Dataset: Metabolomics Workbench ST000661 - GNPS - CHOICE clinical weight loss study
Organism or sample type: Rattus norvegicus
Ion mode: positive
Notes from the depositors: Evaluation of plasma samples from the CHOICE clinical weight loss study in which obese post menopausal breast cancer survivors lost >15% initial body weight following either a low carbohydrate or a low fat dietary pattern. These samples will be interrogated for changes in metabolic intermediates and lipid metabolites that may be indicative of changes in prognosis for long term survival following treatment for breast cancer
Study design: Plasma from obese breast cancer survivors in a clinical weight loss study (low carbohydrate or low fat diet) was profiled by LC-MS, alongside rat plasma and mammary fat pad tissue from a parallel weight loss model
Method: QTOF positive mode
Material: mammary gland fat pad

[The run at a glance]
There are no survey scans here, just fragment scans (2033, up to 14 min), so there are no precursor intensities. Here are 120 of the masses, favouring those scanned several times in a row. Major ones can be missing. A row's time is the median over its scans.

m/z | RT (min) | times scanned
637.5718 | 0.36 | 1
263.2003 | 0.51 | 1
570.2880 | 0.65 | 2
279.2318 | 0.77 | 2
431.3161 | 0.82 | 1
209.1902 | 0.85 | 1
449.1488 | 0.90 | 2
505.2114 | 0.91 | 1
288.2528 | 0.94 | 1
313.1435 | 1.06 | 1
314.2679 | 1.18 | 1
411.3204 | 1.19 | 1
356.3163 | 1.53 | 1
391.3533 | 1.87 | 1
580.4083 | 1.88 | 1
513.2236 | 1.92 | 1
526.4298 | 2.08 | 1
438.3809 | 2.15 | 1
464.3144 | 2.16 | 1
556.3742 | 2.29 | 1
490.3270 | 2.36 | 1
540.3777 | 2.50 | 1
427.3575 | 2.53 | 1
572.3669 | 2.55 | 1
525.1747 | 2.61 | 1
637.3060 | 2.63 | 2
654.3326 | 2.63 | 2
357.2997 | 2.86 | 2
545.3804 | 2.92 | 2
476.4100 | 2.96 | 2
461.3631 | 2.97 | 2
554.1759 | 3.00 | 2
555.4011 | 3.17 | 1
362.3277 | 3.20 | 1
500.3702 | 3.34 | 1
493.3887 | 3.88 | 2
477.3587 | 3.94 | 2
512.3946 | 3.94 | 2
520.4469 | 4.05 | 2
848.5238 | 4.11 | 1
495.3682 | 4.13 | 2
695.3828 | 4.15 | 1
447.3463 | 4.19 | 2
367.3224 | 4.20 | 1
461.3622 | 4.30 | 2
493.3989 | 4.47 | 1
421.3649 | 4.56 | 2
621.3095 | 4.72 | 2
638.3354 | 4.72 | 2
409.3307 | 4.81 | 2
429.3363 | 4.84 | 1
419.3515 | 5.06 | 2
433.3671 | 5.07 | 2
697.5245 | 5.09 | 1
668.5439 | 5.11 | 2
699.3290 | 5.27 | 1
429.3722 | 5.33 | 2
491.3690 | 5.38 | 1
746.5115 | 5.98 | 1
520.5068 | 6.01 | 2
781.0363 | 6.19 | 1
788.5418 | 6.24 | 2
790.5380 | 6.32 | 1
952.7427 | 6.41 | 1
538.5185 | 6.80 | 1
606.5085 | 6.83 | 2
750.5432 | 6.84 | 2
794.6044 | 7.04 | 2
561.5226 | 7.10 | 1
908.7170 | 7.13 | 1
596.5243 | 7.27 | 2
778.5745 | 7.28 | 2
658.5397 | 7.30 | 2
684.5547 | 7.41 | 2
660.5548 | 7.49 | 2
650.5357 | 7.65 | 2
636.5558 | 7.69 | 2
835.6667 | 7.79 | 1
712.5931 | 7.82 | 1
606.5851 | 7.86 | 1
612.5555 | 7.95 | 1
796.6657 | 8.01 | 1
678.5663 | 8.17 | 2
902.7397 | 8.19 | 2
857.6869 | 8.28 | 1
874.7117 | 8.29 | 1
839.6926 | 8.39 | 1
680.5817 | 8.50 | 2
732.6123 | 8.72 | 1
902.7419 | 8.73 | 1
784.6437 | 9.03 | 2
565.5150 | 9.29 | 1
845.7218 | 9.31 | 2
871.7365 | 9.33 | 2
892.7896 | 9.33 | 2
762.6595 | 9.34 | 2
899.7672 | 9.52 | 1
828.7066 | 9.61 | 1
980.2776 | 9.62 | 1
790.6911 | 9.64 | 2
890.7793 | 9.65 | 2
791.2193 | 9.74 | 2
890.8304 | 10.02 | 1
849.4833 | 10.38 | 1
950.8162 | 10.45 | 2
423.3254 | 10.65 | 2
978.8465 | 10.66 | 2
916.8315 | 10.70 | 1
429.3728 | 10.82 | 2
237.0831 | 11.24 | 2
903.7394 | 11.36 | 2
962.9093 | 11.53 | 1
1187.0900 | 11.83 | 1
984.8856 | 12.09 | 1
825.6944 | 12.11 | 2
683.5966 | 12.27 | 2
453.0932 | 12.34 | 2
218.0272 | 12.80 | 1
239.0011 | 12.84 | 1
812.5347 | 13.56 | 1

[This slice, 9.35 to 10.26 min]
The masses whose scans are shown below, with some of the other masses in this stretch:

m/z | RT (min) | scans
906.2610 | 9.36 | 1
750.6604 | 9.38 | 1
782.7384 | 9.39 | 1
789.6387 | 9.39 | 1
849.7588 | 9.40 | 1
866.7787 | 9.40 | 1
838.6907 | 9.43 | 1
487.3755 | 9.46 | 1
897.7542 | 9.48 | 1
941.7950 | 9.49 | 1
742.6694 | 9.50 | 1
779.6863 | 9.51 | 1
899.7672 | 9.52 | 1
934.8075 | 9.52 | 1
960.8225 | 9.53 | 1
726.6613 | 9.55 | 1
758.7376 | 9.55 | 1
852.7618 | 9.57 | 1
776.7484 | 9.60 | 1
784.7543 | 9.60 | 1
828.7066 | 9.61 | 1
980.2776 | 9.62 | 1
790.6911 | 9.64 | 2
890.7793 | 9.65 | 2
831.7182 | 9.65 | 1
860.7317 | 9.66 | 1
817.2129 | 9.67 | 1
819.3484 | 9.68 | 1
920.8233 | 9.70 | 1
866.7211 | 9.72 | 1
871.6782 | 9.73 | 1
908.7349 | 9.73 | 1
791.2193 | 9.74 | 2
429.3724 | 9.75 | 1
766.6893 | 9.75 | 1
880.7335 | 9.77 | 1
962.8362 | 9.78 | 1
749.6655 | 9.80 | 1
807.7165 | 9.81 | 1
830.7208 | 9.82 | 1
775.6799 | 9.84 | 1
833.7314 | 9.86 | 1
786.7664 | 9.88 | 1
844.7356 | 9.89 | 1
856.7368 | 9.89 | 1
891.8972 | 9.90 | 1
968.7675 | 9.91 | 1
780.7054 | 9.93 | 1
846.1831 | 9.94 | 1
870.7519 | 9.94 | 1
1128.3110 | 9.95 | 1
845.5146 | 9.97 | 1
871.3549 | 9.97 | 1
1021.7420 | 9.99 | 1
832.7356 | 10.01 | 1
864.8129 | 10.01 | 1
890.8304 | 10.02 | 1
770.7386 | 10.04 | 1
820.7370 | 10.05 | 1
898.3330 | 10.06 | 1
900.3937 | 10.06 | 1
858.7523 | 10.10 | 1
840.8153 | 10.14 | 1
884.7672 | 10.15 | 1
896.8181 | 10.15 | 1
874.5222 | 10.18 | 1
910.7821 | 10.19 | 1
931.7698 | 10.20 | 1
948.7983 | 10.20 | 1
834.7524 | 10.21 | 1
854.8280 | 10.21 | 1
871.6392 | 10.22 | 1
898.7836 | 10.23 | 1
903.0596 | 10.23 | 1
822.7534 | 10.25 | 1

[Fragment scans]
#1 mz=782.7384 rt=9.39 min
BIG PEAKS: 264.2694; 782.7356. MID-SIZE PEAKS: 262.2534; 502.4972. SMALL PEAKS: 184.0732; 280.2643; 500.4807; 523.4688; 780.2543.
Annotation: C52H96NO3+; most likely C52H95NO3 as [M+H]+. No structure assigned.
Peak formulas, by exact mass: 262.2534 C18H32N+; 264.2694 C18H34N+; 280.2643 C18H34NO+; 500.4807 C34H62NO+; 502.4972 C34H64NO+; 782.7356 C52H96NO3+ (precursor)

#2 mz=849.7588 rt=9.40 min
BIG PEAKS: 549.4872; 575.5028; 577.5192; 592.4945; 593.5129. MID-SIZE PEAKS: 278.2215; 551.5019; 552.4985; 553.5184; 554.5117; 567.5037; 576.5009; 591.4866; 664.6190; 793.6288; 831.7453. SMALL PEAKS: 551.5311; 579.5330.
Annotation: Ion formula probably C53H101O7+. This ion alone may not settle the call.
Peak formulas, by exact mass: 549.4872 C35H65O4+; 551.5019 C35H67O4+; 553.5184 C35H69O4+; 575.5028 C37H67O4+; 577.5192 C37H69O4+; 579.5330 C37H71O4+; 593.5129 C37H69O5+; 831.7453 C53H99O6+ (loss of H2O)

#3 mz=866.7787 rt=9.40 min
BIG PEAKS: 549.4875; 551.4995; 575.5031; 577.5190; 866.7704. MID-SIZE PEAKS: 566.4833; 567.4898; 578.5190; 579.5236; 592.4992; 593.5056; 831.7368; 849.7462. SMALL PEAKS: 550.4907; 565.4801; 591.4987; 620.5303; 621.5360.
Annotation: No formula scored well. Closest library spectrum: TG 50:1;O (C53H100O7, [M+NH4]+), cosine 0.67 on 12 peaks; too weak to name it.

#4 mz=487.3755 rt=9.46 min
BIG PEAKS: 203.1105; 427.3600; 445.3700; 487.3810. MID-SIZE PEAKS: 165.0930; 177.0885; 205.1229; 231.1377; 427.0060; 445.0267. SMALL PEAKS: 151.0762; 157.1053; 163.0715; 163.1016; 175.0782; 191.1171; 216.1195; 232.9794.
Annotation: Ion formula probably C31H51O4+. This scan alone may not settle the call.
Peak formulas, by exact mass: 151.0762 C9H11O2+; 205.1229 C13H17O2+; 231.1377 C15H19O2+; 427.3600 C29H47O2+ (loss of C2H4O2); 445.3700 C29H49O3+ (loss of C2H2O); 487.3810 C31H51O4+ (precursor)

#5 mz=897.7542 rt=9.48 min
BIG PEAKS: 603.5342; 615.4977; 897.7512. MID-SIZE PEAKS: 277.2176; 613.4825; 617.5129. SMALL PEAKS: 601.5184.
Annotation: Ion formula probably C57H101O7+. This ion alone may not settle the call.
Peak formulas, by exact mass: 277.2176 C18H29O2+; 603.5342 C39H71O4+; 613.4825 C39H65O5+; 615.4977 C39H67O5+; 617.5129 C39H69O5+; 897.7512 C57H101O7+ (precursor)

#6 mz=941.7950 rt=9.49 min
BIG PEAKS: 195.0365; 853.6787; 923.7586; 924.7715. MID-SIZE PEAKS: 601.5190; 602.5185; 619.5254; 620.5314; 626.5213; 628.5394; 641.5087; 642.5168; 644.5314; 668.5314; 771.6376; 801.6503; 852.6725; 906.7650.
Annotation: Ion formula probably C59H106NO7+. What was isolated is the M+1 isotope of that ion.

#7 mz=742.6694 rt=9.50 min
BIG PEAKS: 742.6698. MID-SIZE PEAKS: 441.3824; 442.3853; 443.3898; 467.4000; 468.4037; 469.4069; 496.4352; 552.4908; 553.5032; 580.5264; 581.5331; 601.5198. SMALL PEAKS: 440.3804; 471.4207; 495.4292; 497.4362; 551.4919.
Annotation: Ion formula probably C48H88NO4+.
Peak formulas, by exact mass: 443.3898 C30H51O2+; 468.4037 C28H54NO4+; 469.4069 C32H53O2+; 471.4207 C32H55O2+; 496.4352 C30H58NO4+; 497.4362 C34H57O2+; 552.4908 C38H64O2+•; 580.5264 C40H68O2+•; 581.5331 C40H69O2+ (loss of C8H19NO2); 601.5198 C39H69O4+ (loss of C9H19N); 742.6698 C48H88NO4+ (precursor)

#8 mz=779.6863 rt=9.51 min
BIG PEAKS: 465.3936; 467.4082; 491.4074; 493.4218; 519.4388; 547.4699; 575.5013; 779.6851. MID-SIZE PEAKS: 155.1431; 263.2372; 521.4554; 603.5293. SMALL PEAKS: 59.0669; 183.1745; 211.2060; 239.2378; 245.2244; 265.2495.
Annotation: Ion formula probably C47H91N2O6+. This ion alone may not settle the call.
Peak formulas, by exact mass: 155.1431 C10H19O+; 183.1745 C12H23O+; 211.2060 C14H27O+; 239.2378 C16H31O+; 245.2244 C13H29N2O2+; 263.2372 C18H31O+; 467.4082 C29H55O4+; 491.4074 C26H55N2O6+; 493.4218 C26H57N2O6+; 519.4388 C28H59N2O6+; 547.4699 C30H63N2O6+; 603.5293 C34H71N2O6+ (loss of C13H20); 779.6851 C47H91N2O6+ (precursor)

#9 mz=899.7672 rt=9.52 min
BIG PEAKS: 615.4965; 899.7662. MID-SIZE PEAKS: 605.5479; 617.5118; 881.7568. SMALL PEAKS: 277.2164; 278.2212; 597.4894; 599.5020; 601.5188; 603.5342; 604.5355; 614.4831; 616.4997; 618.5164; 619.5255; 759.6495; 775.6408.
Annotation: Ion formula probably C57H103O7+. This ion alone may not settle the call.
Peak formulas, by exact mass: 277.2164 C18H29O2+; 597.4894 C39H65O4+; 601.5188 C39H69O4+; 603.5342 C39H71O4+; 615.4965 C39H67O5+; 617.5118 C39H69O5+; 759.6495 C48H87O6+ (loss of C9H16O); 881.7568 C57H101O6+ (loss of H2O); 899.7662 C57H103O7+ (precursor)

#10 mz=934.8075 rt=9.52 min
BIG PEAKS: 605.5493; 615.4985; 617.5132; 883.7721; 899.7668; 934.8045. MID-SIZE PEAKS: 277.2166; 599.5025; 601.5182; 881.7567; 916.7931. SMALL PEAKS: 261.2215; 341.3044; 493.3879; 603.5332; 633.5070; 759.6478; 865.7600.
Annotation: Ion formula probably C57H108NO8+.
Peak formulas, by exact mass: 261.2215 C18H29O+; 277.2166 C18H29O2+; 341.3044 C21H41O3+; 493.3879 C30H53O5+; 601.5182 C39H69O4+; 603.5332 C39H71O4+; 605.5493 C39H73O4+; 617.5132 C39H69O5+; 633.5070 C39H69O6+; 759.6478 C48H87O6+ (loss of C9H21NO2); 881.7567 C57H101O6+ (loss of 2 H2O + NH3); 899.7668 C57H103O7+ (loss of H2O + NH3); 916.7931 C57H106NO7+ (loss of H2O); 934.8045 C57H108NO8+ (precursor)

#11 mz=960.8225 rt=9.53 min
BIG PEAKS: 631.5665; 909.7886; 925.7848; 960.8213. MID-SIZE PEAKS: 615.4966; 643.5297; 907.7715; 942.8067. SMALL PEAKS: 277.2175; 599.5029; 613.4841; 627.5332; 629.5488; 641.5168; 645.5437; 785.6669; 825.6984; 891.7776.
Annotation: C59H110NO8+; most likely C59H106O8 as [M+NH4]+. No structure assigned. Likely class: Glycerolipids.
Peak formulas, by exact mass: 277.2175 C18H29O2+; 599.5029 C39H67O4+; 615.4966 C39H67O5+; 627.5332 C41H71O4+; 629.5488 C41H73O4+; 631.5665 C41H75O4+; 643.5297 C41H71O5+; 645.5437 C41H73O5+; 785.6669 C50H89O6+ (loss of C9H21NO2); 925.7848 C59H105O7+ (loss of H2O + NH3); 960.8213 C59H110NO8+ (precursor)

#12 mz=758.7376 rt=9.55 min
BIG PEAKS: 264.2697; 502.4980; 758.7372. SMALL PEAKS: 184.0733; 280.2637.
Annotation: Ion formula probably C50H96NO3+. This ion alone may not settle the call.
Peak formulas, by exact mass: 264.2697 C18H34N+; 280.2637 C18H34NO+; 502.4980 C34H64NO+; 758.7372 C50H96NO3+ (precursor)

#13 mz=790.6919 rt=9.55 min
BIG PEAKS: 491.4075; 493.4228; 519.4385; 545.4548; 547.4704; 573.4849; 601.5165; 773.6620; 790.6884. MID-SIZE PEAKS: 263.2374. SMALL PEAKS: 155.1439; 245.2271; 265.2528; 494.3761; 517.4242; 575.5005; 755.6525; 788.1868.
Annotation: Level 3: TG 46:3 | C49H88O6 | [M+NH4]+. Sum composition; the individual chains are not resolved.
Peak formulas, by exact mass: 155.1439 C10H19O+; 245.2271 C18H29+; 263.2374 C18H31O+; 265.2528 C18H33O+; 517.4242 C33H57O4+; 545.4548 C35H61O4+; 547.4704 C35H63O4+; 755.6525 C49H87O5+ (loss of H2O + NH3); 790.6884 C49H92NO6+ (precursor)

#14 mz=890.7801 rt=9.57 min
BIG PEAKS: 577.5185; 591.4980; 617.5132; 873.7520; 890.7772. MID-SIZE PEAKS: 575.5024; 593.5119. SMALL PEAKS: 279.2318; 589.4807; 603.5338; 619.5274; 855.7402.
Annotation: Ion formula probably C55H104NO7+.
Peak formulas, by exact mass: 279.2318 C18H31O2+; 575.5024 C37H67O4+; 577.5185 C37H69O4+; 589.4807 C37H65O5+; 591.4980 C37H67O5+; 593.5119 C37H69O5+; 603.5338 C39H71O4+; 617.5132 C39H69O5+; 873.7520 C55H101O7+ (loss of NH3); 890.7772 C55H104NO7+ (precursor)

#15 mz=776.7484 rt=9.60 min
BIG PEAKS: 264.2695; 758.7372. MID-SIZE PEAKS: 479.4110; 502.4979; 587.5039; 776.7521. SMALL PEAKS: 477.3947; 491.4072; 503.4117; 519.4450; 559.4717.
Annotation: Tentatively CCCCCCCCCCCCCC=CC(O)C(COC(=O)CCCCCCCCCCCCCCC)NC(=O)CCCCCCCCCCCCCCC or a related isomer (C50H97NO4, [M+H]+). Likely class: Fatty Acyls.
Peak formulas, by exact mass: 264.2695 C18H34N+; 479.4110 C30H55O4+; 502.4979 C34H64NO+; 758.7372 C50H96NO3+ (loss of H2O); 776.7521 C50H98NO4+ (precursor)

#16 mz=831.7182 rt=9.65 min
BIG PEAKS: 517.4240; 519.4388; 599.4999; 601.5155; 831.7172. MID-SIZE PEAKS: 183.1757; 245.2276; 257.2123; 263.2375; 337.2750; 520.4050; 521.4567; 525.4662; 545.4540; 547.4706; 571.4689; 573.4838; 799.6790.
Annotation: Ion formula probably C51H95N2O6+. This ion alone may not settle the call.
Peak formulas, by exact mass: 183.1757 C12H23O+; 245.2276 C18H29+; 257.2123 C15H29O3+; 263.2375 C18H31O+; 337.2750 C21H37O3+; 545.4540 C30H61N2O6+; 571.4689 C32H63N2O6+; 573.4838 C32H65N2O6+; 599.4999 C34H67N2O6+; 601.5155 C34H69N2O6+; 831.7172 C51H95N2O6+ (precursor)

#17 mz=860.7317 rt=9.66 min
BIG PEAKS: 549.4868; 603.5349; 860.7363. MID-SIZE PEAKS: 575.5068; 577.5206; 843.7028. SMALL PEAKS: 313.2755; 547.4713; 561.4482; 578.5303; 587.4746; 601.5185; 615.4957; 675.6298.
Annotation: Ion formula probably C53H98NO7+.
Peak formulas, by exact mass: 549.4868 C35H65O4+; 575.5068 C37H67O4+; 577.5206 C37H69O4+; 601.5185 C39H69O4+; 603.5349 C39H71O4+; 675.6298 C44H83O4+ (loss of C9H15NO3); 860.7363 C53H98NO7+ (precursor)

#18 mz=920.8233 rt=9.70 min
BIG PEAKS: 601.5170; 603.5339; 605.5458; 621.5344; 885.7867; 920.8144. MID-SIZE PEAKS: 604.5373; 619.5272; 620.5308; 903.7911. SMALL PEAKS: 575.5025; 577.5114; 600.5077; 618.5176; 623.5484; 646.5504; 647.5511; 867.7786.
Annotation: Losses from the precursor: H2O + NH3 to 885.7867. No formula scored well. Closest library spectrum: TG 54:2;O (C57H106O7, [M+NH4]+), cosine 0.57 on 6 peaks; too weak to name it.

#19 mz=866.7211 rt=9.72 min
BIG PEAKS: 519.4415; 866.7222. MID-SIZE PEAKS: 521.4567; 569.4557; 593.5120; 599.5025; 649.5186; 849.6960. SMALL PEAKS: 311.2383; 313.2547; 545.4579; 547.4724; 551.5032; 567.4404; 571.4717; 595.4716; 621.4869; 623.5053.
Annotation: triacylglycerol; TG 52:7; C55H92O6; [M+NH4]+. Only the total of carbons and double bonds is known.
Peak formulas, by exact mass: 311.2383 C22H31O+; 313.2547 C22H33O+; 519.4415 C33H59O4+; 521.4567 C33H61O4+; 545.4579 C35H61O4+; 547.4724 C35H63O4+; 551.5032 C35H67O4+; 567.4404 C37H59O4+; 569.4557 C37H61O4+; 571.4717 C37H63O4+; 593.5120 C37H69O5+; 595.4716 C39H63O4+; 599.5025 C39H67O4+; 621.4869 C41H65O4+; 623.5053 C41H67O4+; 649.5186 C43H69O4+; 849.6960 C55H93O6+ (loss of NH3); 866.7222 C55H96NO6+ (precursor)

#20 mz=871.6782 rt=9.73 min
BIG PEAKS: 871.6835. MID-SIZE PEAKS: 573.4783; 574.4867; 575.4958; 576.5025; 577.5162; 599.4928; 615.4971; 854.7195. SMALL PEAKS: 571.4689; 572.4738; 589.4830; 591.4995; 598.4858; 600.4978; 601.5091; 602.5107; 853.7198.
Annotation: Appears at about the same time as scan 19, and together they fit one molecule, C55H92O6, as [M+NH4]+ there and [M+Na]+ here. So this ion is probably C55H92NaO6+.

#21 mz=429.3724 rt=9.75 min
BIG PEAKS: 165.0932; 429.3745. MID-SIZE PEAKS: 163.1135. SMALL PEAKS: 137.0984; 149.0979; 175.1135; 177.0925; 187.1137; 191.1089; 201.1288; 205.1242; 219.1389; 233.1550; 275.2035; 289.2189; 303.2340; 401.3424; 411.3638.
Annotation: Composition C29H49O2+; not identified further. This scan alone may not settle the call.

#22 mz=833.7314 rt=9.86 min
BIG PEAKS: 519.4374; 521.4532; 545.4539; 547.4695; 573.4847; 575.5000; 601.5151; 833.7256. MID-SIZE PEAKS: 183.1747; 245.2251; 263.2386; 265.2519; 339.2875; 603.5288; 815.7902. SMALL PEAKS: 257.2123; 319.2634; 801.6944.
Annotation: No formula scored well. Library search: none.

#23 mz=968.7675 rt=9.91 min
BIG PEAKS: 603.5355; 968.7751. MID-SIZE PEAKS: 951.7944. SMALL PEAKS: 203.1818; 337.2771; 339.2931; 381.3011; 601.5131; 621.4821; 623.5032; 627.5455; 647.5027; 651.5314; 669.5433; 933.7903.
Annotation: Ion formula probably C63H102NO6+.
Peak formulas, by exact mass: 339.2931 C24H37N+•; 603.5355 C39H71O4+; 623.5032 C41H67O4+; 647.5027 C43H67O4+; 669.5433 C43H73O5+; 968.7751 C63H102NO6+ (precursor)

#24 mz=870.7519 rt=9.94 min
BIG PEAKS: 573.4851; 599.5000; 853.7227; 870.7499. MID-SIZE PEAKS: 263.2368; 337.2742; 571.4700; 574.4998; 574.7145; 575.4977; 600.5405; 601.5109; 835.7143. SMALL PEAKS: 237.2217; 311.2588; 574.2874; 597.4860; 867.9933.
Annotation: Composition C55H100NO6+; not identified further.

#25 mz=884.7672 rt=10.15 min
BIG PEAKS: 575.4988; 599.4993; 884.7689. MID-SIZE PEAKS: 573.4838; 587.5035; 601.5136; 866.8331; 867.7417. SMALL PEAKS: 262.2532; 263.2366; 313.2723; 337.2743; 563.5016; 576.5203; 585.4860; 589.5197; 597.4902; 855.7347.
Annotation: Composition C56H102NO6+; not identified further.

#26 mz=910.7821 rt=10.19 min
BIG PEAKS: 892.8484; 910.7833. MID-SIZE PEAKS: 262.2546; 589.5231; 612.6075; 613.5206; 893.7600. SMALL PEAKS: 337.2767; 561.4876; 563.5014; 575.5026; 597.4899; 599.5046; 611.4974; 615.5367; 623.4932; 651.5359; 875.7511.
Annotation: Composition C58H104NO6+; not identified further. Likely class: Glycerolipids.
Peak formulas, by exact mass: 262.2546 C18H32N+; 561.4876 C36H65O4+; 575.5026 C37H67O4+; 599.5046 C39H67O4+; 612.6075 C42H78NO+; 613.5206 C40H69O4+; 615.5367 C40H71O4+; 651.5359 C43H71O4+; 875.7511 C58H99O5+ (loss of H2O + NH3); 893.7600 C58H101O6+ (loss of NH3); 910.7833 C58H104NO6+ (precursor)

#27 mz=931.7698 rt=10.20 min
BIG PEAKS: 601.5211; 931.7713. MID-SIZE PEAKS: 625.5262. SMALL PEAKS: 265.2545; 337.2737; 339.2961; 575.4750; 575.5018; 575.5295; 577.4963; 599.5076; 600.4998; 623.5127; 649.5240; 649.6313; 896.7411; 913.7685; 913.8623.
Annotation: C61H103O6+; most likely C61H102O6 as [M+H]+. No structure assigned. Likely class: Glycerolipids.
Peak formulas, by exact mass: 265.2545 C18H33O+; 337.2737 C21H37O3+; 575.5018 C37H67O4+; 575.5295 C34H71O6+; 577.4963 C40H65O2+; 601.5211 C39H69O4+; 649.5240 C43H69O4+; 649.6313 C46H81O+; 913.7685 C61H101O5+ (loss of H2O); 931.7713 C61H103O6+ (precursor)

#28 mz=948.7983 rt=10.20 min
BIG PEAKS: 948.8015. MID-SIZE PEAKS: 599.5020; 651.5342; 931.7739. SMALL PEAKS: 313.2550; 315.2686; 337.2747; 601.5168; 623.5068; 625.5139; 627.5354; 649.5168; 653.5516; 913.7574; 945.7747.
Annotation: Elutes with scan 27, and the two masses fit one molecule, C61H102O6, as [M+H]+ there and [M+NH4]+ here. [M+NH4]+ of TG 58:8, C61H102O6 (rule-based lipid annotation). Only the total of carbons and double bonds is known.
Peak formulas, by exact mass: 337.2747 C21H37O3+; 599.5020 C39H67O4+; 601.5168 C39H69O4+; 623.5068 C41H67O4+; 627.5354 C41H71O4+; 649.5168 C43H69O4+; 651.5342 C43H71O4+; 653.5516 C43H73O4+; 931.7739 C61H103O6+ (loss of NH3); 948.8015 C61H106NO6+ (precursor)

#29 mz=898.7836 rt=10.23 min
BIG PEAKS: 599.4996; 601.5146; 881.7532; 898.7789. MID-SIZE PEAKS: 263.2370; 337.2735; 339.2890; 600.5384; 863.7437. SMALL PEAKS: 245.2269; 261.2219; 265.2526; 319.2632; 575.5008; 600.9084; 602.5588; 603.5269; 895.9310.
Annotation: Composition C57H104NO6+; not identified further.

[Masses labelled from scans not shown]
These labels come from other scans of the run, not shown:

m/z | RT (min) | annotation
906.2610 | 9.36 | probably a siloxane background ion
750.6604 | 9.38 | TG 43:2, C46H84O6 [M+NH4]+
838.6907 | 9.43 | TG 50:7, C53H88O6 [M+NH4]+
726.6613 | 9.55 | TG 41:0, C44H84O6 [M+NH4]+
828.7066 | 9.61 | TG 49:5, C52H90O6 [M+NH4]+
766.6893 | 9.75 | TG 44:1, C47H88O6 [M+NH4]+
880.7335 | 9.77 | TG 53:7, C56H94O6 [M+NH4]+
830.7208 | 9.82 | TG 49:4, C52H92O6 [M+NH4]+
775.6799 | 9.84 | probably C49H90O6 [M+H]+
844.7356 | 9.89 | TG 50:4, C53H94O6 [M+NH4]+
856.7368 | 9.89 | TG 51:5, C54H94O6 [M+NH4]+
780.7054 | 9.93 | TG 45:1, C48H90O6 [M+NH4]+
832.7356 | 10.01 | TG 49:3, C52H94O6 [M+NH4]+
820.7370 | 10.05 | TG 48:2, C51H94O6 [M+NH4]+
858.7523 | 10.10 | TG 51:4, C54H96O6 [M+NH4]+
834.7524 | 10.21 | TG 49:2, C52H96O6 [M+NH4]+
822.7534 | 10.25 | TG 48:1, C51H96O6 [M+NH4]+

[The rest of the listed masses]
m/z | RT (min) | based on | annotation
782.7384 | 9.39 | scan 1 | probably C52H95NO3 [M+H]+
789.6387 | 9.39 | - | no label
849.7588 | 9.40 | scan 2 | tentatively C53H101O7+
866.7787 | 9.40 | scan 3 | no label
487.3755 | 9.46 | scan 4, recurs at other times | tentatively C31H51O4+ (perhaps background, or a peak's tail)
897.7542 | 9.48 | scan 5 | tentatively C57H101O7+
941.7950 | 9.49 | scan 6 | perhaps an isotope peak of C59H106NO7+
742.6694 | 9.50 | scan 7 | tentatively C48H88NO4+
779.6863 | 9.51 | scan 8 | tentatively C47H91N2O6+
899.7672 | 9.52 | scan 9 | tentatively C57H103O7+
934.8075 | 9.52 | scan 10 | tentatively C57H108NO8+
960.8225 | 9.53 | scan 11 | probably C59H106O8 [M+NH4]+
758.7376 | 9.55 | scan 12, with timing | probably [M+H-H2O]+ of the molecule that gives 776.7484 (C50H97NO4)
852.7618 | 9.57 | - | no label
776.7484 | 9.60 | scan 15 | tentatively CCCCCCCCCCCCCC=CC(O)C(COC(=O)CCCCCCCCCCCCCCC)NC(=O)CCCCCCCCCCCCCCC or an isomer, C50H97NO4 [M+H]+
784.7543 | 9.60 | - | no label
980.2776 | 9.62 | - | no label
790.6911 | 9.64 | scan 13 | TG 46:3, C49H88O6 [M+NH4]+
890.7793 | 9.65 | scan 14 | tentatively C55H104NO7+
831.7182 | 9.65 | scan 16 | tentatively C51H95N2O6+
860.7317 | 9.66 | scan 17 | tentatively C53H98NO7+
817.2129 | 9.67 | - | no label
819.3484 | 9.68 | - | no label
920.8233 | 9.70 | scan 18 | no label
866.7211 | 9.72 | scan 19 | TG 52:7, C55H92O6 [M+NH4]+
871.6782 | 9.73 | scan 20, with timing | probably [M+Na]+ of the molecule that gives 866.7211 (TG 52:7)
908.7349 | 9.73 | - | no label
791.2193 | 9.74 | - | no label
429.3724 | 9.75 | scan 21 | probably C29H49O2+
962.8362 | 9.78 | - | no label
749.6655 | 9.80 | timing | probably [M+H]+ of the molecule that gives 766.6893 (TG 44:1)
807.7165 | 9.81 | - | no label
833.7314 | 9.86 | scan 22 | no label
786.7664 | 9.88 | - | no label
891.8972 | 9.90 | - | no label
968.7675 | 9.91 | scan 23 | tentatively C63H102NO6+
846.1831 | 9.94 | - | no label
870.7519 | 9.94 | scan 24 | probably C55H100NO6+
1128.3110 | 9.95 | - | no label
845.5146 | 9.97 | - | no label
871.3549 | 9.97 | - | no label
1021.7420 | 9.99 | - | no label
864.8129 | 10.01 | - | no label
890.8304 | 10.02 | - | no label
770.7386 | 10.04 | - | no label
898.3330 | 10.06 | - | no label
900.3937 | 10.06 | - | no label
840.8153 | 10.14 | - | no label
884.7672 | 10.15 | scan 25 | probably C56H102NO6+
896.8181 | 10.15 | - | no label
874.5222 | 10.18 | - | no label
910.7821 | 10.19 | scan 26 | C58H104NO6+
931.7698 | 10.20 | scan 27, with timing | probably [M+H]+ of the molecule that gives 948.7983 (TG 58:8)
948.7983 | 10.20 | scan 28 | TG 58:8, C61H102O6 [M+NH4]+
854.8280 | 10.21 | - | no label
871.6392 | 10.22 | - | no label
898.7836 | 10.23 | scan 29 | probably C57H104NO6+
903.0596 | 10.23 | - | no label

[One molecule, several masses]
- At 9.60 min, 2 masses probably come from one molecule, tentatively CCCCCCCCCCCCCC=CC(O)C(COC(=O)CCCCCCCCCCCCCCC)NC(=O)CCCCCCCCCCCCCCC or an isomer (C50H97NO4): 776.7484 [M+H]+ and 758.7376 [M+H-H2O]+.
- At 9.72 min, 2 masses probably come from one molecule, TG 52:7 (C55H92O6): 866.7211 [M+NH4]+ and 871.6782 [M+Na]+.
- At 9.75 min, 2 masses probably come from one molecule, TG 44:1 (C47H88O6): 766.6893 [M+NH4]+ and 749.6655 [M+H]+.
- At 10.20 min, 2 masses probably come from one molecule, TG 58:8 (C61H102O6): 948.7983 [M+NH4]+ and 931.7698 [M+H]+.